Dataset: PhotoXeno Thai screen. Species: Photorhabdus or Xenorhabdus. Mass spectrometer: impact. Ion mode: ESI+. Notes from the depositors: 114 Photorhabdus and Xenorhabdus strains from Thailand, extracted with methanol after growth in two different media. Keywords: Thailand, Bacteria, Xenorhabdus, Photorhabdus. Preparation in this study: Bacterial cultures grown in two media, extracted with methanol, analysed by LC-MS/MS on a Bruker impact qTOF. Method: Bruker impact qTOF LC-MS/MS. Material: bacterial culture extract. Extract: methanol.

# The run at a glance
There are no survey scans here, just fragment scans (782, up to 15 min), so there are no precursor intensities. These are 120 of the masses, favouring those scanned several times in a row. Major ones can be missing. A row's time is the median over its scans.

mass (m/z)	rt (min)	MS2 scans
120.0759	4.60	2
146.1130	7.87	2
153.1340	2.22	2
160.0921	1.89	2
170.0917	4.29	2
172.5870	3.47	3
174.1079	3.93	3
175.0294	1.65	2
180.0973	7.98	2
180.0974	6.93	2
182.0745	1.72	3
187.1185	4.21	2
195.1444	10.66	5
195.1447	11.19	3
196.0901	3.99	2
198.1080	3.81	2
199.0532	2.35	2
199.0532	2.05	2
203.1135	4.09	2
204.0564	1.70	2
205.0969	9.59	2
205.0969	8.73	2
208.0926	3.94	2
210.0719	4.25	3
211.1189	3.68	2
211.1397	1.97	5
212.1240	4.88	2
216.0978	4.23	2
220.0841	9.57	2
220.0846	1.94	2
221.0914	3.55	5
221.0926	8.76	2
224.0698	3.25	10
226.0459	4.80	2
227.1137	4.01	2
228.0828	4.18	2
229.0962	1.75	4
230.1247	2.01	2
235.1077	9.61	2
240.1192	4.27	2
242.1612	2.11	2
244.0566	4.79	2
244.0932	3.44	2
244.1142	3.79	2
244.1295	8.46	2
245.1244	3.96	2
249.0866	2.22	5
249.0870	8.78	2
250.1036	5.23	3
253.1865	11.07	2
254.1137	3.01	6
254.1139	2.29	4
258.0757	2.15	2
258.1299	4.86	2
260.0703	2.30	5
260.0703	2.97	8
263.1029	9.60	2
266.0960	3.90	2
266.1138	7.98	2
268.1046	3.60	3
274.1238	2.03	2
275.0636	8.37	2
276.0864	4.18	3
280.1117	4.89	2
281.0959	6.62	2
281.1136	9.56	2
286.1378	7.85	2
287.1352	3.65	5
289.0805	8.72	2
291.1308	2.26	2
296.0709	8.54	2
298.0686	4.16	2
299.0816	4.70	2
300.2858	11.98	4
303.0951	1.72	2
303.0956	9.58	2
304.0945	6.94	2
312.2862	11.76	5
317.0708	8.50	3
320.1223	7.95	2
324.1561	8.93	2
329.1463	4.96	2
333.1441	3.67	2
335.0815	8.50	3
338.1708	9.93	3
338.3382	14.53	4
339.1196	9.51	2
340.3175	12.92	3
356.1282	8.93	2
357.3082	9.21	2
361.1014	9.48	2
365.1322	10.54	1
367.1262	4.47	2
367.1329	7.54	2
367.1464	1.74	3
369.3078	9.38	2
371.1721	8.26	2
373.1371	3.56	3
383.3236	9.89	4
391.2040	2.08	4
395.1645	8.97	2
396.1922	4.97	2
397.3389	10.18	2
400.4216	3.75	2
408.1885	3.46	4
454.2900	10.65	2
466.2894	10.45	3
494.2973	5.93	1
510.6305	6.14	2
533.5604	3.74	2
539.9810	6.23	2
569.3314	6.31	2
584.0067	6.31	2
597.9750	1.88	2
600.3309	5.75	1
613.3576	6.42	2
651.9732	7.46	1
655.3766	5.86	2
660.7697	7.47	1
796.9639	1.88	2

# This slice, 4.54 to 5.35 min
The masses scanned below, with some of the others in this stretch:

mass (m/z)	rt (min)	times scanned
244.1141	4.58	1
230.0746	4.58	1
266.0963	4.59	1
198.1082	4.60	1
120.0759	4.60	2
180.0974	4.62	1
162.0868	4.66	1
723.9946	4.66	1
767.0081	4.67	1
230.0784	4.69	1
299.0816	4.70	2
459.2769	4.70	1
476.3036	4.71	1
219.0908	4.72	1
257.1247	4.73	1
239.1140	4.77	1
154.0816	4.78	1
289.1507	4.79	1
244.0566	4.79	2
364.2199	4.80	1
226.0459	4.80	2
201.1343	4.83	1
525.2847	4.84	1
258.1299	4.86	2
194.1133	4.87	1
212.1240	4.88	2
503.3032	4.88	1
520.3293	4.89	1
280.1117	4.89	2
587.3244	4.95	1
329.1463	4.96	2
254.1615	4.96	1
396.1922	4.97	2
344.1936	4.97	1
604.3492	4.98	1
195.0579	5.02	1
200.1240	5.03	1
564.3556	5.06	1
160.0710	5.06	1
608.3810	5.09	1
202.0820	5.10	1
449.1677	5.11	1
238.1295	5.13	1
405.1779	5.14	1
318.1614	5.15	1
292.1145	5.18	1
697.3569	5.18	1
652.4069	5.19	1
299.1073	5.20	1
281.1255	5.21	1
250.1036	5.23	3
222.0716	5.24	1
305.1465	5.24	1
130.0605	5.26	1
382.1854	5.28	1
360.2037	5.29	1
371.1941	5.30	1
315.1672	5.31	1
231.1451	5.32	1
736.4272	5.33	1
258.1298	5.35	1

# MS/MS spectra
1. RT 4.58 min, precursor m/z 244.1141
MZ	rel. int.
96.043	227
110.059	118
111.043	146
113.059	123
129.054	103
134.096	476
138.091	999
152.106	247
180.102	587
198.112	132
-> C11H18NO5+; most likely C11H17NO5 as [M+H]+. No structure assigned.
Peak assignments: m/z 96.043 C5H6NO+ (loss of C6H12O4); m/z 110.059 C6H8NO+ (loss of C5H10O4); m/z 111.043 C6H7O2+ (loss of C5H11NO3); m/z 113.059 C6H9O2+ (loss of C5H9NO3); m/z 129.054 C6H9O3+ (loss of C5H9NO2); m/z 134.096 C9H12N+ (loss of C2H6O5); m/z 138.091 C8H12NO+ (loss of C3H6O4); m/z 152.106 C9H14NO+ (loss of C2H4O4); m/z 180.102 C10H14NO2+ (loss of CH2O2 + H2O); m/z 198.112 C10H16NO3+ (loss of CH2O2)

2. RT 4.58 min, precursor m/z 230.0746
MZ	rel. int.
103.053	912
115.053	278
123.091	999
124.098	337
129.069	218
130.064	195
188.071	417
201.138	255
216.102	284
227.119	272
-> Ion formula C11H13NNaO3+; adduct and structure open. Another ion of the same compound would help confirm this.

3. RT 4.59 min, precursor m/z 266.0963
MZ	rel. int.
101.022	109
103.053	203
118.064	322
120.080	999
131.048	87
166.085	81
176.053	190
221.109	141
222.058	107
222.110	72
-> Elutes with scan 1, and together they fit one molecule, C11H17NO5, as [M+H]+ there and [M+Na]+ here. That would make the ion C11H17NNaO5+.
Peak assignments: m/z 101.022 C4H5O3+ (loss of C7H12NNaO2); m/z 120.080 C8H10N+ (loss of C3H7NaO5); m/z 131.048 C9H7O+; m/z 166.085 C9H12NO2+ (loss of C2H5NaO3); m/z 222.110 C10H17NNaO3+ (loss of CO2)

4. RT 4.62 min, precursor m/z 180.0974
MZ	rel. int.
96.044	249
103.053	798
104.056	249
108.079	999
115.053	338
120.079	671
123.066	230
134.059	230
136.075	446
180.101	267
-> No confident match or formula.

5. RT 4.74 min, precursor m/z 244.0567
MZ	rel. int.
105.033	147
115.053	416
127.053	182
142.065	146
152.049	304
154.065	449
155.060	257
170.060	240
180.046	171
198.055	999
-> Formula candidates: C13H10NO4+, score 0.48.

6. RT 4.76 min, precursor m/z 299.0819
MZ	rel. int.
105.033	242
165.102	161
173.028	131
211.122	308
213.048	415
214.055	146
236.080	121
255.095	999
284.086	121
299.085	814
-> Ion formula probably C16H15N2O2S+.
Peak assignments: m/z 105.033 C7H5O+ (loss of C9H10N2OS); m/z 211.122 C14H15N2+ (loss of C2O2S); m/z 213.048 C12H9N2S+ (loss of C4H6O2); m/z 255.095 C15H15N2S+ (loss of CO2); m/z 299.085 precursor

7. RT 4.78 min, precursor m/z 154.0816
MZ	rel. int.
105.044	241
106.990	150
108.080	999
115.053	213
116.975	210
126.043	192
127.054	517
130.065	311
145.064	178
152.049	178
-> Unassigned.

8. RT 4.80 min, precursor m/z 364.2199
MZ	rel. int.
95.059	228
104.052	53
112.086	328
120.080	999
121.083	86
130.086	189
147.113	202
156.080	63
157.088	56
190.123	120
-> C19H30N3O4+; most likely C19H29N3O4 as [M+H]+. No structure assigned.
Peak assignments: m/z 95.059 C5H7N2+; m/z 112.086 C5H10N3+; m/z 120.080 C8H10N+; m/z 130.086 C6H12NO2+; m/z 147.113 C6H15N2O2+; m/z 156.080 C11H10N+; m/z 190.123 C12H16NO+ (loss of C7H14N2O3)

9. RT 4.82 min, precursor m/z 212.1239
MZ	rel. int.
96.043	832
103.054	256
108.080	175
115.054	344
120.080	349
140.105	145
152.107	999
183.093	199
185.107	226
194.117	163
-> Ion formula probably C11H18NO3+.
Peak assignments: m/z 96.043 C5H6NO+ (loss of C6H12O2); m/z 103.054 C8H7+; m/z 108.080 C7H10N+ (loss of C4H8O3); m/z 115.054 C9H7+; m/z 120.080 C8H10N+ (loss of C3H8O3); m/z 140.105 C8H14NO+ (loss of C3H4O2); m/z 152.107 C9H14NO+ (loss of C2H4O2); m/z 194.117 C11H16NO2+ (loss of H2O)

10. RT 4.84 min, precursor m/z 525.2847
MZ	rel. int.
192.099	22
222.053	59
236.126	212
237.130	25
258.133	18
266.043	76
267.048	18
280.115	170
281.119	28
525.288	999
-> Tentatively undecaethylene glycol, OCCOCCOCCOCCOCCOCCOCCOCCOCCOCCOCCO (C22H46O12, [M+Na]+). Another ion of the same compound would help confirm this.

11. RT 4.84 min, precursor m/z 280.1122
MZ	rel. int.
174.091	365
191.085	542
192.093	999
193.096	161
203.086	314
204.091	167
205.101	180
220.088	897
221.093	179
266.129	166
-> Reads as calcium adduct ion (CaC17H20O+).

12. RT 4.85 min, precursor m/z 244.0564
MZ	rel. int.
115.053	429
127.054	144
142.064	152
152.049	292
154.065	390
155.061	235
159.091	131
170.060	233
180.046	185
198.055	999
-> Formula candidates: C13H10NO4+, score 0.43.

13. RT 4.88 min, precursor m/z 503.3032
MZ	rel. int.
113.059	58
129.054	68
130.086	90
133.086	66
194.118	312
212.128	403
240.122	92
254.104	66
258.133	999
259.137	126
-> Comes out with scan 10, and the two masses fit one molecule, C22H46O12, as [M+Na]+ there and [M+H]+ here. The ion is then C22H47O12+.

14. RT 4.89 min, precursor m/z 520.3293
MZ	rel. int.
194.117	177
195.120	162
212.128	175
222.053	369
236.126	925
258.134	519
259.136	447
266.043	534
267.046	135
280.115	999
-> Elutes with scan 10, and together they fit one molecule, C22H46O12, as [M+Na]+ there and [M+NH4]+ here. That would make the ion C22H50NO12+.
Peak assignments: m/z 194.117 C11H16NO2+; m/z 195.120 C8H19O5+; m/z 212.128 C11H18NO3+; m/z 236.126 C13H18NO3+; m/z 258.134 C12H20NO5+; m/z 280.115 C14H18NO5+

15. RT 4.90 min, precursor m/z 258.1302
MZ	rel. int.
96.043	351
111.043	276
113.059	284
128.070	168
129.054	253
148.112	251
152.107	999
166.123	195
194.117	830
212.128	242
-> C12H20NO5+; most likely C12H19NO5 as [M+H]+. No structure assigned.
Peak assignments: m/z 96.043 C5H6NO+ (loss of C7H14O4); m/z 111.043 C6H7O2+ (loss of C6H13NO3); m/z 113.059 C6H9O2+ (loss of C6H11NO3); m/z 128.070 C6H10NO2+ (loss of C6H10O3); m/z 129.054 C6H9O3+ (loss of C6H11NO2); m/z 148.112 C10H14N+ (loss of C2H6O5); m/z 152.107 C9H14NO+ (loss of C3H6O4); m/z 166.123 C10H16NO+ (loss of C2H4O4); m/z 194.117 C11H16NO2+ (loss of CH2O2 + H2O); m/z 212.128 C11H18NO3+ (loss of CH2O2)

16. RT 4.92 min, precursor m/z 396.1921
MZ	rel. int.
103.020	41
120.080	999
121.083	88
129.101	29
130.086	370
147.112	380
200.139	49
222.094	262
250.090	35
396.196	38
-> C19H30N3O4S+; most likely C19H29N3O4S as [M+H]+. No structure assigned.
Peak assignments: m/z 103.020 C4H7OS+; m/z 120.080 C8H10N+; m/z 130.086 C6H12NO2+; m/z 147.112 C6H15N2O2+; m/z 200.139 C9H18N3O2+ (loss of C10H12O2S); m/z 222.094 C12H16NOS+ (loss of C7H14N2O3); m/z 396.196 precursor

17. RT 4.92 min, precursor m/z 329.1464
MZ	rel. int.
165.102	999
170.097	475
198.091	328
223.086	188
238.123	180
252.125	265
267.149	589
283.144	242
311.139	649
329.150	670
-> Ion formula probably C18H21N2O4+. This scan alone may not settle the call.
Peak assignments: m/z 165.102 C9H13N2O+ (loss of C9H8O3); m/z 170.097 C12H12N+ (loss of C6H9NO4); m/z 198.091 C13H12NO+ (loss of C5H9NO3); m/z 223.086 C14H11N2O+ (loss of C4H10O3); m/z 238.123 C16H16NO+ (loss of C2H5NO3); m/z 267.149 C17H19N2O+ (loss of CH2O3); m/z 283.144 C17H19N2O2+ (loss of CH2O2); m/z 311.139 C18H19N2O3+ (loss of H2O); m/z 329.150 precursor

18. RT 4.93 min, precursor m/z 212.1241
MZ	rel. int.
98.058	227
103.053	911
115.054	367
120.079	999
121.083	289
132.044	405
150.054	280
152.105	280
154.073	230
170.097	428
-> Ion formula probably C11H18NO3+. This scan alone may not settle the call.
Peak assignments: m/z 98.058 C5H8NO+ (loss of C6H10O2); m/z 103.053 C8H7+; m/z 115.054 C9H7+; m/z 120.079 C8H10N+ (loss of C3H8O3); m/z 132.044 C8H6NO+; m/z 150.054 C8H8NO2+; m/z 152.105 C9H14NO+ (loss of C2H4O2)

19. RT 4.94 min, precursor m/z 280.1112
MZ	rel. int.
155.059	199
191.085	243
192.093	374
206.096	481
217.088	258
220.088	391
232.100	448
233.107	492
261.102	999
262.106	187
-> Elutes with scan 15, and the two masses fit one molecule, C12H19NO5, as [M+H]+ there and [M+Na]+ here. So this ion is probably C12H19NNaO5+.

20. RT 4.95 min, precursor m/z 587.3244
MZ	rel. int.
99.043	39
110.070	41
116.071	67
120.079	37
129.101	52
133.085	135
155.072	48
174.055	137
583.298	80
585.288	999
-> Ion formula probably C26H51O14+. This scan alone may not settle the call. Much of the strong signal is not assigned to this ion.

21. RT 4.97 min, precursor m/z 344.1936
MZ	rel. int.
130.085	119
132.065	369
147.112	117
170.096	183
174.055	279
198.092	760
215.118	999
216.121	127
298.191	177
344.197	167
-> Mass differences fit CH2O2 to 298.191. Formula candidates: C19H26N3O3+, score 0.87. The first would be C19H25N3O3 as [M+H]+. Under C19H26N3O3+: assigned ions: 298.191 C18H24N3O+, 215.118 C13H15N2O+, 198.092 C13H12NO+, 174.055 C10H8NO2+, 170.096 C12H12N+, 147.112 C6H15N2O2+, 132.065 C5H10NO3+, 130.085 C6H12NO2+.

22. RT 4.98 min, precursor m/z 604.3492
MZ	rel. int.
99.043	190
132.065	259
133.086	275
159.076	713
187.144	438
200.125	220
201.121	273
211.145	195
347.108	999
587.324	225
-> Mass differences fit NH3 to 587.324. Formula candidates: C39H46N3O3+, score 0.12; C32H50N3O8+, score 0.09.

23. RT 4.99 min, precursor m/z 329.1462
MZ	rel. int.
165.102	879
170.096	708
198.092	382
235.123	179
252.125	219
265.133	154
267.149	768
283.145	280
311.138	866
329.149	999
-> Ion formula probably C18H21N2O4+. This scan alone may not settle the call.
Peak assignments: m/z 165.102 C9H13N2O+ (loss of C9H8O3); m/z 170.096 C12H12N+ (loss of C6H9NO4); m/z 198.092 C13H12NO+ (loss of C5H9NO3); m/z 235.123 C16H15N2+ (loss of C2H6O4); m/z 265.133 C17H17N2O+ (loss of CH2O2 + H2O); m/z 267.149 C17H19N2O+ (loss of CH2O3); m/z 283.145 C17H19N2O2+ (loss of CH2O2); m/z 311.138 C18H19N2O3+ (loss of H2O); m/z 329.149 precursor

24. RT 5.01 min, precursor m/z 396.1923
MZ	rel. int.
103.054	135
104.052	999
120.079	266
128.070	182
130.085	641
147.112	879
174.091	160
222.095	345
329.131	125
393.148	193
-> C19H30N3O4S+; most likely C19H29N3O4S as [M+H]+. No structure assigned.
Peak assignments: m/z 103.054 C8H7+; m/z 104.052 C4H10NS+; m/z 120.079 C8H10N+; m/z 128.070 C6H10NO2+; m/z 130.085 C6H12NO2+; m/z 147.112 C6H15N2O2+; m/z 174.091 C11H12NO+; m/z 222.095 C12H16NOS+ (loss of C7H14N2O3); m/z 329.131 C18H21N2O2S+

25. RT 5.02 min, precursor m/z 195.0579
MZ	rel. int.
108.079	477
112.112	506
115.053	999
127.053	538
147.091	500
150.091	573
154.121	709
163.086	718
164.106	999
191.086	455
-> No annotation.

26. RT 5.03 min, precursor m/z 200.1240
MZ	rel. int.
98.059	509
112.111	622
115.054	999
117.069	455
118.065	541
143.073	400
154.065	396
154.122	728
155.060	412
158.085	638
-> No annotation.

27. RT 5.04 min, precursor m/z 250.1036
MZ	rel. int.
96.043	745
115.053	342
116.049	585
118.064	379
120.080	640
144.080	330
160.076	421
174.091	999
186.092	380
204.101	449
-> Mass differences fit C5H8O4 to 118.064. Formula candidates: C13H16NO4+, score 0.67. The first would be C13H15NO4 as [M+H]+. Under C13H16NO4+: assigned ions: 204.101 C12H14NO2+, 186.092 C12H12NO+, 174.091 C11H12NO+, 160.076 C10H10NO+, 120.080 C8H10N+, 118.064 C8H8N+, 116.049 C8H6N+, 115.053 C9H7+, 96.043 C5H6NO+.

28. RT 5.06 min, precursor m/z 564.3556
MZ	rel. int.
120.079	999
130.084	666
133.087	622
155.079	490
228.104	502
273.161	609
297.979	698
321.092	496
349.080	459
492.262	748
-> Ion formula probably C24H54NO13+. This scan alone may not settle the call.
Peak assignments: m/z 133.087 C6H13O3+; m/z 273.161 C21H21+; m/z 492.262 C19H42NO13+ (loss of C5H12)

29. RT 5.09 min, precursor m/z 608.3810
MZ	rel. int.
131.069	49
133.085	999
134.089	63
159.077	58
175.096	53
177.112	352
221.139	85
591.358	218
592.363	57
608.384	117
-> [M+NH4]+ of C26H54O14, probably HO-PEG13-OH, OCCOCCOCCOCCOCCOCCOCCOCCOCCOCCOCCOCCOCCO. Class: Organooxygen compounds.
Possible structures for C26H54O14 [M+NH4]+ (probability): HO-PEG13-OH, OCCOCCOCCOCCOCCOCCOCCOCCOCCOCCOCCOCCOCCO: 89%; something else: 11%
Peak assignments: m/z 131.069 C6H11O3+; m/z 133.085 C6H13O3+ from *CCOCCOCCO; m/z 175.096 C8H15O4+; m/z 177.112 C8H17O4+ from *CCOCCOCCOCCO; m/z 221.139 C10H21O5+ from *CCOCCOCCOCCOCCO; m/z 591.358 C26H55O14+ (loss of NH3); m/z 608.384 precursor

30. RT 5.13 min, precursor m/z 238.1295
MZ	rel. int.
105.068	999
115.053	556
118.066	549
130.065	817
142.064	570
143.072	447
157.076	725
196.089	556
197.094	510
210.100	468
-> Mass differences fit C2H4 to 210.100. Formula candidates: C15H16N3+, score 0.12.

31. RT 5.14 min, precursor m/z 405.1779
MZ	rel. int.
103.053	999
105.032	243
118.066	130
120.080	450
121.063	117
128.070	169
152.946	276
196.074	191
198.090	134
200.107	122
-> No confident match or formula.

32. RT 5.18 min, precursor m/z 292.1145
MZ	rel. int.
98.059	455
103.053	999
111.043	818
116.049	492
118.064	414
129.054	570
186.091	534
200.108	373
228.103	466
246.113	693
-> Formula candidates: C15H18NO5+, score 0.83. The first would be C15H17NO5 as [M+H]+. Under C15H18NO5+: assigned product ions: 246.113 C14H16NO3+, 228.103 C14H14NO2+, 200.108 C13H14NO+, 186.091 C12H12NO+, 129.054 C6H9O3+, 118.064 C8H8N+, 116.049 C8H6N+, 111.043 C6H7O2+, 103.053 C8H7+, 98.059 C5H8NO+.

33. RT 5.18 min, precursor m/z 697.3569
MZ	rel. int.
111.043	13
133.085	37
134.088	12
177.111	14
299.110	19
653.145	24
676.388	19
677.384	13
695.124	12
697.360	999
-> C30H58NaO16+; most likely C30H58O16 as [M+Na]+. No structure assigned. Another ion of the same compound would help confirm this.
Peak assignments: m/z 111.043 C6H7O2+; m/z 133.085 C6H13O3+; m/z 177.111 C8H17O4+; m/z 697.360 precursor

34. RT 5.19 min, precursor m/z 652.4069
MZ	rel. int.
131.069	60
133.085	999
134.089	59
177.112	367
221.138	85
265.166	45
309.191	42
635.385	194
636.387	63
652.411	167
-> [M+NH4]+ of C28H58O15, probably HO-PEG14-OH, OCCOCCOCCOCCOCCOCCOCCOCCOCCOCCOCCOCCOCCOCCO. Class: Organooxygen compounds.
Possible structures for C28H58O15 [M+NH4]+ (probability): HO-PEG14-OH, OCCOCCOCCOCCOCCOCCOCCOCCOCCOCCOCCOCCOCCOCCO: 79%; something else: 21%
Peak assignments: m/z 131.069 C6H11O3+; m/z 133.085 C6H13O3+ from *CCOCCOCCO; m/z 177.112 C8H17O4+ from *CCOCCOCCOCCO; m/z 221.138 C10H21O5+ from *CCOCCOCCOCCOCCO; m/z 635.385 C28H59O15+ (loss of NH3); m/z 652.411 precursor

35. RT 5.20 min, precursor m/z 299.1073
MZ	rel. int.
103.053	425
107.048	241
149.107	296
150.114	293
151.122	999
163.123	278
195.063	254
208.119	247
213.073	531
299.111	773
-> No confident match or formula.

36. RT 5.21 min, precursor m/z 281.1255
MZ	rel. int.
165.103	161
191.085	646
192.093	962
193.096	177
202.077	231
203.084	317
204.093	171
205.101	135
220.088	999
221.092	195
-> Reads as calcium adduct ion (CaC10H25O6+).

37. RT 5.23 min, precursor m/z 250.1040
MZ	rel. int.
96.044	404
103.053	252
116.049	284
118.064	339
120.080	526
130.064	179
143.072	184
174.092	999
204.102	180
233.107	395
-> Mass differences fit C5H8O4 to 118.064. Formula candidates: C13H16NO4+, score 0.69. The first would be C13H15NO4 as [M+H]+. Under C13H16NO4+: fragments: 204.102 C12H14NO2+, 174.092 C11H12NO+, 130.064 C9H8N+, 120.080 C8H10N+, 118.064 C8H8N+, 116.049 C8H6N+, 103.053 C8H7+, 96.044 C5H6NO+.

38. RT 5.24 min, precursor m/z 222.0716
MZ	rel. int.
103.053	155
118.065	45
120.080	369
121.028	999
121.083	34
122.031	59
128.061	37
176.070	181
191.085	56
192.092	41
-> C11H12NO4+; most likely C11H11NO4 as [M+H]+. No structure assigned.
Peak assignments: m/z 103.053 C8H7+ (loss of C3H5NO4); m/z 118.065 C8H8N+ (loss of C3H4O4); m/z 120.080 C8H10N+ (loss of C3H2O4); m/z 121.028 C7H5O2+ (loss of C4H7NO2); m/z 176.070 C10H10NO2+ (loss of CH2O2)

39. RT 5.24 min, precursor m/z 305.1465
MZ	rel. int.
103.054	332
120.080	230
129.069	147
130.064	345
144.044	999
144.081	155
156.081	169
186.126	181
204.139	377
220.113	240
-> Formula candidates: C16H21N2O4+, score 0.34.

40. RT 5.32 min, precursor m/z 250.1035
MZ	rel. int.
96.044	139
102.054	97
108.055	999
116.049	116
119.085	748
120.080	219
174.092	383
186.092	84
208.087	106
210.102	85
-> Formula candidates: C13H16NO4+, score 0.64. The first would be C13H15NO4 as [M+H]+. Under C13H16NO4+: peaks explained: 186.092 C12H12NO+, 174.092 C11H12NO+, 120.080 C8H10N+, 119.085 C9H11+, 116.049 C8H6N+, 102.054 C4H8NO2+, 96.044 C5H6NO+.

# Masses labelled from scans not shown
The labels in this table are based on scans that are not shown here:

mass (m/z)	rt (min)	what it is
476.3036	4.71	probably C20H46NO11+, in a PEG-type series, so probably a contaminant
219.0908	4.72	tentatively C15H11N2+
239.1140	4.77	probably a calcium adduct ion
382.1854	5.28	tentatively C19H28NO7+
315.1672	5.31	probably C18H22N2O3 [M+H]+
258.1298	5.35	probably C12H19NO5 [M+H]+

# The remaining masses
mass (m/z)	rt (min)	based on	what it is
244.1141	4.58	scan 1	probably C11H17NO5 [M+H]+
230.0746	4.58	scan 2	probably C11H13NNaO3+
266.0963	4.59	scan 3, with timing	probably [M+Na]+ of the molecule that gives 244.1141 (C11H17NO5)
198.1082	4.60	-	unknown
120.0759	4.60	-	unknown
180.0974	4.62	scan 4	unknown
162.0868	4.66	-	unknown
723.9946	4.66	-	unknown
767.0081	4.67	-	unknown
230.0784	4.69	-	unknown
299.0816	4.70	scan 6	tentatively C16H15N2O2S+
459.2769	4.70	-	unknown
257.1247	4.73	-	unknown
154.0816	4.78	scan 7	unknown
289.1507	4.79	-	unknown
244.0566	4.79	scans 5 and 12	unknown
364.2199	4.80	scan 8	probably C19H29N3O4 [M+H]+
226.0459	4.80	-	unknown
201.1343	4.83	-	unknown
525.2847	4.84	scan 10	tentatively undecaethylene glycol, C22H46O12 [M+Na]+, usually a lab contaminant
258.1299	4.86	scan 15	probably C12H19NO5 [M+H]+
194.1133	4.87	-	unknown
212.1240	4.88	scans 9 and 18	tentatively C11H18NO3+
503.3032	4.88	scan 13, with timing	probably [M+H]+ of the molecule that gives 525.2847 (tentatively undecaethylene glycol), usually a lab contaminant
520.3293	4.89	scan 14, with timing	probably [M+NH4]+ of the molecule that gives 525.2847 (tentatively undecaethylene glycol), usually a lab contaminant
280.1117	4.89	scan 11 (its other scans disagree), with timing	probably [M+Na]+ of the molecule that gives 258.1299 (C12H19NO5)
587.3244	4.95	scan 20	tentatively C26H51O14+ (the spectrum may be mixed)
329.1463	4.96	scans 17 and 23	tentatively C18H21N2O4+
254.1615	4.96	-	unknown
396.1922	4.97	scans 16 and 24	probably C19H29N3O4S [M+H]+
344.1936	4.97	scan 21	unknown
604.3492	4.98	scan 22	unknown
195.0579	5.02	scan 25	unknown
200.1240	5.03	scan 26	unknown
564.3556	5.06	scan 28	tentatively C24H54NO13+, in a PEG-type series, so probably a contaminant
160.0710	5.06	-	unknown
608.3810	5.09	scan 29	likely HO-PEG13-OH, C26H54O14 [M+NH4]+, usually a lab contaminant
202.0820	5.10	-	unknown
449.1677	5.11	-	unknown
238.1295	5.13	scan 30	unknown
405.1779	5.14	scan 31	unknown
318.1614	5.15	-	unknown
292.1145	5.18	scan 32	unknown
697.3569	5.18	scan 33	probably C30H58O16 [M+Na]+
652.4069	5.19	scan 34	likely HO-PEG14-OH, C28H58O15 [M+NH4]+, usually a lab contaminant
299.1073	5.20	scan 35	unknown
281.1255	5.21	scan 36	probably a calcium adduct ion
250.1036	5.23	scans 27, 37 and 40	unknown
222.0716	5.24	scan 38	probably C11H11NO4 [M+H]+
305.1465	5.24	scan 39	unknown
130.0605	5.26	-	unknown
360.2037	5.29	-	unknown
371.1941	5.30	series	probably a PEG-type polymer or detergent, one of a series 44.026 Da apart in neutral mass
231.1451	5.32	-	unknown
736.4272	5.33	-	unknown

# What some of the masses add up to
- At 4.58 min, 2 masses probably come from one molecule, C11H17NO5: 244.1141 [M+H]+ and 266.0963 [M+Na]+.
- At 4.84 min, 3 masses probably come from one molecule, tentatively undecaethylene glycol (C22H46O12), usually a lab contaminant: 525.2847 [M+Na]+, 503.3032 [M+H]+ and 520.3293 [M+NH4]+.
- At 4.86 min, 2 masses probably come from one molecule, C12H19NO5: 258.1299 [M+H]+ and 280.1117 [M+Na]+.